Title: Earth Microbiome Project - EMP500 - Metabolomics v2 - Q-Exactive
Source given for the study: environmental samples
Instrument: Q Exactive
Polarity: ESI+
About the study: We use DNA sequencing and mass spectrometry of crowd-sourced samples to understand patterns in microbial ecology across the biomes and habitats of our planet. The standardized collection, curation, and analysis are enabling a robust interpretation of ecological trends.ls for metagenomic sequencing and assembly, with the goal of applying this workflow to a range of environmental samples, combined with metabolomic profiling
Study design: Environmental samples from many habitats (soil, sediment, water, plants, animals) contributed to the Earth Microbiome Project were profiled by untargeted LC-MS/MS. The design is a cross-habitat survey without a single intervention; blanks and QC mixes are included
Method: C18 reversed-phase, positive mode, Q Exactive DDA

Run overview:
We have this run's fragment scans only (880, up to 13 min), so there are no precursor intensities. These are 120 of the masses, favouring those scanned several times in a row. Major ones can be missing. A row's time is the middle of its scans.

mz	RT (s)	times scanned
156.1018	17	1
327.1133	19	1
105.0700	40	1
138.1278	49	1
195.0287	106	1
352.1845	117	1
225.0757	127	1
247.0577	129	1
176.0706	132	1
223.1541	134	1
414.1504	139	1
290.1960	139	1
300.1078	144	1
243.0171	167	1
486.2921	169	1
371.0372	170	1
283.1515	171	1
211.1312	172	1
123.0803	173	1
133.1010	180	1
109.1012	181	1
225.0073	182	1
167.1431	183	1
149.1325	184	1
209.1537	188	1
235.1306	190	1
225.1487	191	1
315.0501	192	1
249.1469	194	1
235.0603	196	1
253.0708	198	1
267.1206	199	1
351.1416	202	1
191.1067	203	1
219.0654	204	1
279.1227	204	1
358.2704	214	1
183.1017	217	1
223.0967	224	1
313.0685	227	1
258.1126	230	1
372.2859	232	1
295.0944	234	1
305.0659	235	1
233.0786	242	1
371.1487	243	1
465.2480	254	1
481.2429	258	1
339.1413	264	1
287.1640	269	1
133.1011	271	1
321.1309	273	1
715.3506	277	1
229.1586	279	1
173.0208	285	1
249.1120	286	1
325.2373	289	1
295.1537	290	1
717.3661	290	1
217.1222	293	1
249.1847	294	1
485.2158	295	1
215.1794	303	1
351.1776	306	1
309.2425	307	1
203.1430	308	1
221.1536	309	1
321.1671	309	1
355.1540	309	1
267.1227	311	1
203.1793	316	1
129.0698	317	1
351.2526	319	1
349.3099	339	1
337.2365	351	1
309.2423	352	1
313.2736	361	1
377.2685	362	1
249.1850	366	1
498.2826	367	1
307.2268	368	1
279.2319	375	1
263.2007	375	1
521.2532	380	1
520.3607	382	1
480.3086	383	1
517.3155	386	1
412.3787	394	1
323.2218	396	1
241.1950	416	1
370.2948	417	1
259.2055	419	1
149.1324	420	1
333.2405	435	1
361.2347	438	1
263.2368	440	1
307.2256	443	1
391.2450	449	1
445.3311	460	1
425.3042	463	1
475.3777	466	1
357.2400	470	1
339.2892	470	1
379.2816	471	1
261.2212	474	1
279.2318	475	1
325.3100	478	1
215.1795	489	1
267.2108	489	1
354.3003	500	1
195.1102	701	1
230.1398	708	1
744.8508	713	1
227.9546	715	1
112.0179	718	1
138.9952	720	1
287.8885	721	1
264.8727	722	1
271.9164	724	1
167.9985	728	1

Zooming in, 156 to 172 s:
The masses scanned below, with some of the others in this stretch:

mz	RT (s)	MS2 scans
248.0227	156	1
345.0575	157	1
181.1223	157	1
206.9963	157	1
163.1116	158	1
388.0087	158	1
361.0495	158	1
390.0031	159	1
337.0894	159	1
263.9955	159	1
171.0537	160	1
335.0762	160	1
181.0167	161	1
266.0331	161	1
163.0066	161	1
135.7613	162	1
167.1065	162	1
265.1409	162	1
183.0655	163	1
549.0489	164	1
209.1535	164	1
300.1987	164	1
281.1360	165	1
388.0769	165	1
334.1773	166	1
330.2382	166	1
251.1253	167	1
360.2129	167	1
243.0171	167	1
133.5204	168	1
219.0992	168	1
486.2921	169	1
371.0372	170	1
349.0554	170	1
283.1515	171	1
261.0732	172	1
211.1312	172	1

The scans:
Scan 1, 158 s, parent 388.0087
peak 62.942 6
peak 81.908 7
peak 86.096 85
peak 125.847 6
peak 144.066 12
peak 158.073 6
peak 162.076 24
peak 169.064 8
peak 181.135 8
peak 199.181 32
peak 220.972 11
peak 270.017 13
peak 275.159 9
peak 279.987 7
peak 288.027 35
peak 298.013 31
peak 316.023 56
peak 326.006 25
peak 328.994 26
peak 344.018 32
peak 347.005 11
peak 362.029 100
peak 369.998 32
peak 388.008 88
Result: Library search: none. No formula scored well. Precursor loses H2O to 369.998, CO2 to 344.018. By mass alone: 162.076 C6H12NO4+, 144.066 C6H10NO3+, 86.096 C5H12N+.

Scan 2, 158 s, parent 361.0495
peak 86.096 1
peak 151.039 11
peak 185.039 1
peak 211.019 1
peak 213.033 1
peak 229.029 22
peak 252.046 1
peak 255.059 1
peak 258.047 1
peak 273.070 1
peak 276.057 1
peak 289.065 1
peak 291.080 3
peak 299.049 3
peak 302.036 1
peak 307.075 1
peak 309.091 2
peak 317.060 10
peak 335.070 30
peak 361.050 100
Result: Likely metal adduct ion. (p = 0.51)

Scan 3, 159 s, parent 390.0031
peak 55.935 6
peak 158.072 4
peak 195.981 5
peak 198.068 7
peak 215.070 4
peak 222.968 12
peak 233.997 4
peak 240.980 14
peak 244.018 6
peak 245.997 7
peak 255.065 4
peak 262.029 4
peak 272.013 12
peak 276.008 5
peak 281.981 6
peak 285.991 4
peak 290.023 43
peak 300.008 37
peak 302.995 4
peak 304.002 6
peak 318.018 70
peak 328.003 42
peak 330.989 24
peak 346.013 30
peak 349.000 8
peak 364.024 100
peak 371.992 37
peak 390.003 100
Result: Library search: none. No formula scored well. Precursor loses H2O to 371.992, CO2 to 346.013.

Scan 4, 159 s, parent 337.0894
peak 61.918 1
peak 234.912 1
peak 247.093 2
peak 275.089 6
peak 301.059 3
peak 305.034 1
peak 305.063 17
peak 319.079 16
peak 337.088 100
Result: Ion formula probably C14H18NaO8+. (p = 0.81).
Assigned peaks: m/z 337.088 C14H18NaO8+ precursor; m/z 319.079 C14H16NaO7+; m/z 305.063 C13H14NaO7+; m/z 275.089 C13H16NaO5+

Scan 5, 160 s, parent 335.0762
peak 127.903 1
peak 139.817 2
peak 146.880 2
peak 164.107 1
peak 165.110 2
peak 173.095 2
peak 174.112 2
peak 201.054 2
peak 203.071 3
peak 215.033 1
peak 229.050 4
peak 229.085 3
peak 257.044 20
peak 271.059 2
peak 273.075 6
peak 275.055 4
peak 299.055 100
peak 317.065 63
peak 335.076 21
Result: C16H15O8+; most likely C16H14O8 as [M+H]+. No structure assigned. (p = 0.96).
Assigned peaks: m/z 335.076 C16H15O8+ precursor; m/z 317.065 C16H13O7+; m/z 299.055 C16H11O6+; m/z 273.075 C15H13O5+; m/z 257.044 C14H9O5+

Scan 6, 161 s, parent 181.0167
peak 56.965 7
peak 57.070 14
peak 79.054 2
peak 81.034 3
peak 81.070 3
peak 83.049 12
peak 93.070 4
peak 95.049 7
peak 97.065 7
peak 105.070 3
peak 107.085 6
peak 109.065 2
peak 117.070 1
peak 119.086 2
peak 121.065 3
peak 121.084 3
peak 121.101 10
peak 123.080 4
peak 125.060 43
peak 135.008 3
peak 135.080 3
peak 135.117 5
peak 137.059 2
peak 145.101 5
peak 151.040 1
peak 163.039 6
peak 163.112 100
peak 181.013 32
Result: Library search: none. No formula scored well. By mass alone: 83.049 C5H7O+, 57.070 C4H9+.

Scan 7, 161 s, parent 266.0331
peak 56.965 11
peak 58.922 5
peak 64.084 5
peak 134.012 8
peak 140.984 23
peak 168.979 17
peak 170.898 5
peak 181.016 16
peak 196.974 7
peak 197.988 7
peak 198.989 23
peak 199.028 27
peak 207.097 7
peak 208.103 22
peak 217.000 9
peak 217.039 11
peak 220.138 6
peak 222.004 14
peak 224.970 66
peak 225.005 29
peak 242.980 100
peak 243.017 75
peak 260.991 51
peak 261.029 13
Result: Likely metal adduct ion. (p = 0.77)

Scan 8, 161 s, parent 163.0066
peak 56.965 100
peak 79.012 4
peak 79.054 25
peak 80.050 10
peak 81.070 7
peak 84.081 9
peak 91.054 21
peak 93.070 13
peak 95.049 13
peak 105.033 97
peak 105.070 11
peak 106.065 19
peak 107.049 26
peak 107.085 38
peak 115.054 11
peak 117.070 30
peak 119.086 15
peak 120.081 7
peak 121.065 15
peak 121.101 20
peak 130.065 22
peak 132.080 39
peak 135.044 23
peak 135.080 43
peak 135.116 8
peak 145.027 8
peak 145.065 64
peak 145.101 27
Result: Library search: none. No formula scored well.

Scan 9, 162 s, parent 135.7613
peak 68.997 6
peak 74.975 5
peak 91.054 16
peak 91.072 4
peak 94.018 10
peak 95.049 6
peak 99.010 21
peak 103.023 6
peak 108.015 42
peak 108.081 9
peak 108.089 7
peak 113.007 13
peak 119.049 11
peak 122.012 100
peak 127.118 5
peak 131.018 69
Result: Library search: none. No formula scored well.

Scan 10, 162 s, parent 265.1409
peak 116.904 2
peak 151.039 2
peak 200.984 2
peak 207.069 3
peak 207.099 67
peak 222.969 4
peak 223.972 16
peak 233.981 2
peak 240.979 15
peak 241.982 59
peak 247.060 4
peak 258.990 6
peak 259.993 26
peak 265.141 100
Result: Ion formula probably C13H22NaO4+. A better scan would help confirm this.

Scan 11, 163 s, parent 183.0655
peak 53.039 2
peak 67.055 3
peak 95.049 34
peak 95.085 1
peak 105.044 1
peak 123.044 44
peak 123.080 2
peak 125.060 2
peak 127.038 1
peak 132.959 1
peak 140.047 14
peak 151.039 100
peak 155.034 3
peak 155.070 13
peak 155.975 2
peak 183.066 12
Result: [M+H]+ of C9H10O4; best candidate, uncertain: Syringaldehyde, COc1cc(C=O)cc(OC)c1O. A better scan would help confirm this. (p = 0.70).
Structure candidates for C9H10O4 [M+H]+, most likely first: Syringaldehyde, COc1cc(C=O)cc(OC)c1O 0.70; not listed 0.30
Assigned peaks: m/z 183.066 C9H11O4+ precursor; m/z 155.070 C8H11O3+; m/z 151.039 C8H7O3+; m/z 140.047 C7H8O3+•; m/z 123.044 C7H7O2+; m/z 95.049 C6H7O+

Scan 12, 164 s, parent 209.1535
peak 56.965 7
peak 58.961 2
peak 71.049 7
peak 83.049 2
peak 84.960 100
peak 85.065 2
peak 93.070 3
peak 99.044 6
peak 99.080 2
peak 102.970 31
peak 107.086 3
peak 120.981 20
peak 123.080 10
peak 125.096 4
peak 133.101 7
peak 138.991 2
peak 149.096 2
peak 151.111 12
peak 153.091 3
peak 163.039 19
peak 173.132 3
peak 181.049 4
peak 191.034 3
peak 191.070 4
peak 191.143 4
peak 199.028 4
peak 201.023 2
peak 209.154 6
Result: Ion formula probably C13H21O2+. Much of the strong signal is not assigned to this ion.

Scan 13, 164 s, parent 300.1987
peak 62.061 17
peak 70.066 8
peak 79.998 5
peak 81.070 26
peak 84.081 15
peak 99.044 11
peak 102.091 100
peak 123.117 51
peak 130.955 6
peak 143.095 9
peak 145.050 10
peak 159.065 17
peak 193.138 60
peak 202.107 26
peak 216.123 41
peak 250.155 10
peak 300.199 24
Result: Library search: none. No formula scored well. By mass alone: 123.117 C9H15+, 102.091 C5H12NO+, 99.044 C5H7O2+, 84.081 C5H10N+, 81.070 C6H9+, 70.066 C4H8N+, 62.061 C2H8NO+.

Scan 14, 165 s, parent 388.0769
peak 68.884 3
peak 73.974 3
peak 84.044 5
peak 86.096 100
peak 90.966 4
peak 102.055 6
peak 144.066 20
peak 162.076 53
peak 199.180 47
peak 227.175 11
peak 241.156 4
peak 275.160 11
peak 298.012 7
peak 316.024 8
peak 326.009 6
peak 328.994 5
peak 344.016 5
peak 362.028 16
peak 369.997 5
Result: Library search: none. No formula scored well. By mass alone: 162.076 C6H12NO4+, 144.066 C6H10NO3+, 102.055 C4H8NO2+, 86.096 C5H12N+, 84.044 C4H6NO+.

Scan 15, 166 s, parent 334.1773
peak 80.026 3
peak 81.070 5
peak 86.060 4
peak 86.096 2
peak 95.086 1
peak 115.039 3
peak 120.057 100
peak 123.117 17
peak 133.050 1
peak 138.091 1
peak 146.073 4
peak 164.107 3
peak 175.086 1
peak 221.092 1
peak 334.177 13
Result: C16H29ClNO4+; most likely C16H28ClNO4 as [M+H]+. No structure assigned. (p = 0.77).
Structure candidates for C16H28ClNO4 [M+H]+, most likely first: CC1(C)CC(OC(=O)CCCC(=O)O)CC(C)(C)N1CCCl (in silico) 0.14; not listed 0.86
Assigned peaks: m/z 334.177 C16H29ClNO4+ precursor; m/z 123.117 C9H15+; m/z 120.057 C5H11ClN+; m/z 81.070 C6H9+

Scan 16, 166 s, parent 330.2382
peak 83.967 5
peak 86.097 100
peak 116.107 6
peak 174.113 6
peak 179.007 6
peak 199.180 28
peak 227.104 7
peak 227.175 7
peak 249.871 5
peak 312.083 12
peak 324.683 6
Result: C16H32N3O4+; most likely C16H31N3O4 as [M+H]+. No structure assigned. (p = 0.94).
Assigned peaks: m/z 227.175 C12H23N2O2+; m/z 199.180 C11H23N2O+; m/z 174.113 C8H16NO3+; m/z 116.107 C6H14NO+; m/z 86.097 C5H12N+

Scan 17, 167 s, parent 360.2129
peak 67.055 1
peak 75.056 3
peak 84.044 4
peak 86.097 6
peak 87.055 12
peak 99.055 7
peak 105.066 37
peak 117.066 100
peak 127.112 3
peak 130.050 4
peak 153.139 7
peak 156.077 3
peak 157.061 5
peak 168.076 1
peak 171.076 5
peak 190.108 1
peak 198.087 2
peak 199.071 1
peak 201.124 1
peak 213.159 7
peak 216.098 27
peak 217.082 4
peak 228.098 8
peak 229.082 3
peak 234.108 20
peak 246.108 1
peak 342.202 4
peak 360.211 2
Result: C16H30N3O6+; most likely C16H29N3O6 as [M+H]+. No structure assigned. (p = 0.98).
Assigned peaks: m/z 360.211 C16H30N3O6+ precursor; m/z 342.202 C16H28N3O5+; m/z 234.108 C8H16N3O5+; m/z 228.098 C9H14N3O4+; m/z 216.098 C8H14N3O4+; m/z 213.159 C11H21N2O2+; m/z 171.076 C7H11N2O3+; m/z 157.061 C6H9N2O3+; m/z 153.139 C9H17N2+; m/z 117.066 C4H9N2O2+; m/z 105.066 C3H9N2O2+; m/z 99.055 C4H7N2O+; m/z 87.055 C3H7N2O+; m/z 86.097 C5H12N+; m/z 84.044 C4H6NO+

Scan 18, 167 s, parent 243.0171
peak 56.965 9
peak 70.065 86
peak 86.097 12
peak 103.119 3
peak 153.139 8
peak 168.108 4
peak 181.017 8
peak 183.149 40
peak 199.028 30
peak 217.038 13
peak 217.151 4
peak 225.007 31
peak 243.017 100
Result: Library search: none. No formula scored well. Precursor loses H2O to 225.007, CO2 to 199.028.

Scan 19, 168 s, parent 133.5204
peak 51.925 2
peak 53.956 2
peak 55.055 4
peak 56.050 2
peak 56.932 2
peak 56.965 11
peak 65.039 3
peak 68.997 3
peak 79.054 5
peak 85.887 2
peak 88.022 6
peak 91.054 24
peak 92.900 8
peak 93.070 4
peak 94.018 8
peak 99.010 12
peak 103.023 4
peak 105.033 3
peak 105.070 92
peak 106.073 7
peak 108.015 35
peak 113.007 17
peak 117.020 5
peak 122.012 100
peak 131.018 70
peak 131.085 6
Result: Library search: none. No formula scored well.

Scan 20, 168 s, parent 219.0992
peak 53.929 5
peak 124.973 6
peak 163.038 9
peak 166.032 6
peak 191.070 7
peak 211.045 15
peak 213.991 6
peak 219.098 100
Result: Ion formula C11H16NaO3+; adduct and structure open. A better scan would help confirm this.

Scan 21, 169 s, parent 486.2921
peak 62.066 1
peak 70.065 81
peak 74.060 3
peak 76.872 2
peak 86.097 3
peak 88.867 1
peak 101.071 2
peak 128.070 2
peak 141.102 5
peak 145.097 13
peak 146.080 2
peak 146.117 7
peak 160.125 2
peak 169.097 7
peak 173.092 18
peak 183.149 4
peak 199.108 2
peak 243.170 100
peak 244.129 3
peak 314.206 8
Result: C22H40N5O7+; most likely C22H39N5O7 as [M+H]+. No structure assigned. (p = 0.77).
Structure candidates for C22H39N5O7 [M+H]+, most likely first: CCC(C)C(NC(=O)C1CCCN1C(=O)C(CC(=O)O)NC(=O)C(N)CCCCN)C(=O)OC (in silico) 0.11; CCC(C)C(NC(=O)C(N)CO)C(=O)NC(C(=O)N1CCCC1C(=O)NCC(=O)O)C(C)CC (in silico) 0.03; not listed 0.86
Assigned peaks: m/z 243.170 C12H23N2O3+; m/z 183.149 C10H19N2O+; m/z 173.092 C7H13N2O3+; m/z 169.097 C8H13N2O2+; m/z 146.117 C7H16NO2+; m/z 145.097 C6H13N2O2+; m/z 141.102 C7H13N2O+; m/z 70.065 C4H8N+

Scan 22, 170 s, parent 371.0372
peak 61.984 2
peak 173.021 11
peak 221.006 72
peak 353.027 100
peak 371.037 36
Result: Ion formula probably C16H12NaO9+. (p = 0.52).
Assigned peaks: m/z 371.037 C16H12NaO9+ precursor; m/z 353.027 C16H10NaO8+; m/z 221.006 C8H6NaO6+; m/z 173.021 C8H6NaO3+

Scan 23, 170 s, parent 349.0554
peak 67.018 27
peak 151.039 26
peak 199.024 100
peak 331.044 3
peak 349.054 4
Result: C16H13O9+; most likely C16H12O9 as [M+H]+. No structure assigned. (p = 0.93).
Assigned peaks: m/z 349.054 C16H13O9+ precursor; m/z 199.024 C8H7O6+; m/z 151.039 C8H7O3+; m/z 67.018 C4H3O+

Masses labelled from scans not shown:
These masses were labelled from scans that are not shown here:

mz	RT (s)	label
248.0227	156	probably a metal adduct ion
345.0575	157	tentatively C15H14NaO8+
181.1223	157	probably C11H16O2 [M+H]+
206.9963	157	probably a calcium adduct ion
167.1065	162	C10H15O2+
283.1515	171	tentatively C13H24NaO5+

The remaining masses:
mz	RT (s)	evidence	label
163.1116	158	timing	probably [M+H-H2O]+ of the molecule that gives 181.1223 (C11H16O2)
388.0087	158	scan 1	unassigned
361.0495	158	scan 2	probably a metal adduct ion
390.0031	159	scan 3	unassigned
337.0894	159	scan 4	tentatively C14H18NaO8+
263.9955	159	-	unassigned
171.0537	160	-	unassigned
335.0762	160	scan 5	probably C16H14O8 [M+H]+
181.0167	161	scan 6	unassigned
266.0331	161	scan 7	probably a metal adduct ion
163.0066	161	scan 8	unassigned
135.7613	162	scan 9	unassigned
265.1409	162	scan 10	tentatively C13H22NaO4+
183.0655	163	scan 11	tentatively Syringaldehyde, C9H10O4 [M+H]+
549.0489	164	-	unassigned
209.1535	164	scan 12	tentatively C13H21O2+ (the spectrum may be mixed)
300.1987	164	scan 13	unassigned
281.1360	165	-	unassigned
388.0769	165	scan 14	unassigned
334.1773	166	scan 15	probably C16H28ClNO4 [M+H]+
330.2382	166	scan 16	probably C16H31N3O4 [M+H]+
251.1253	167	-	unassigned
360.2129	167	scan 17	probably C16H29N3O6 [M+H]+
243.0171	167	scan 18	unassigned
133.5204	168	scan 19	unassigned
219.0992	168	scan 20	probably C11H16NaO3+
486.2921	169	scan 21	probably C22H39N5O7 [M+H]+
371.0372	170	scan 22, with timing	probably [M+Na]+ of the molecule that gives 349.0554 (C16H12O9)
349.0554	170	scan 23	probably C16H12O9 [M+H]+
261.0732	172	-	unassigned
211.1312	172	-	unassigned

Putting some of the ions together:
- At 157 s, 2 masses probably come from one molecule, C11H16O2: 181.1223 [M+H]+ and 163.1116 [M+H-H2O]+.
- At 170 s, 2 masses probably come from one molecule, C16H12O9: 349.0554 [M+H]+ and 371.0372 [M+Na]+.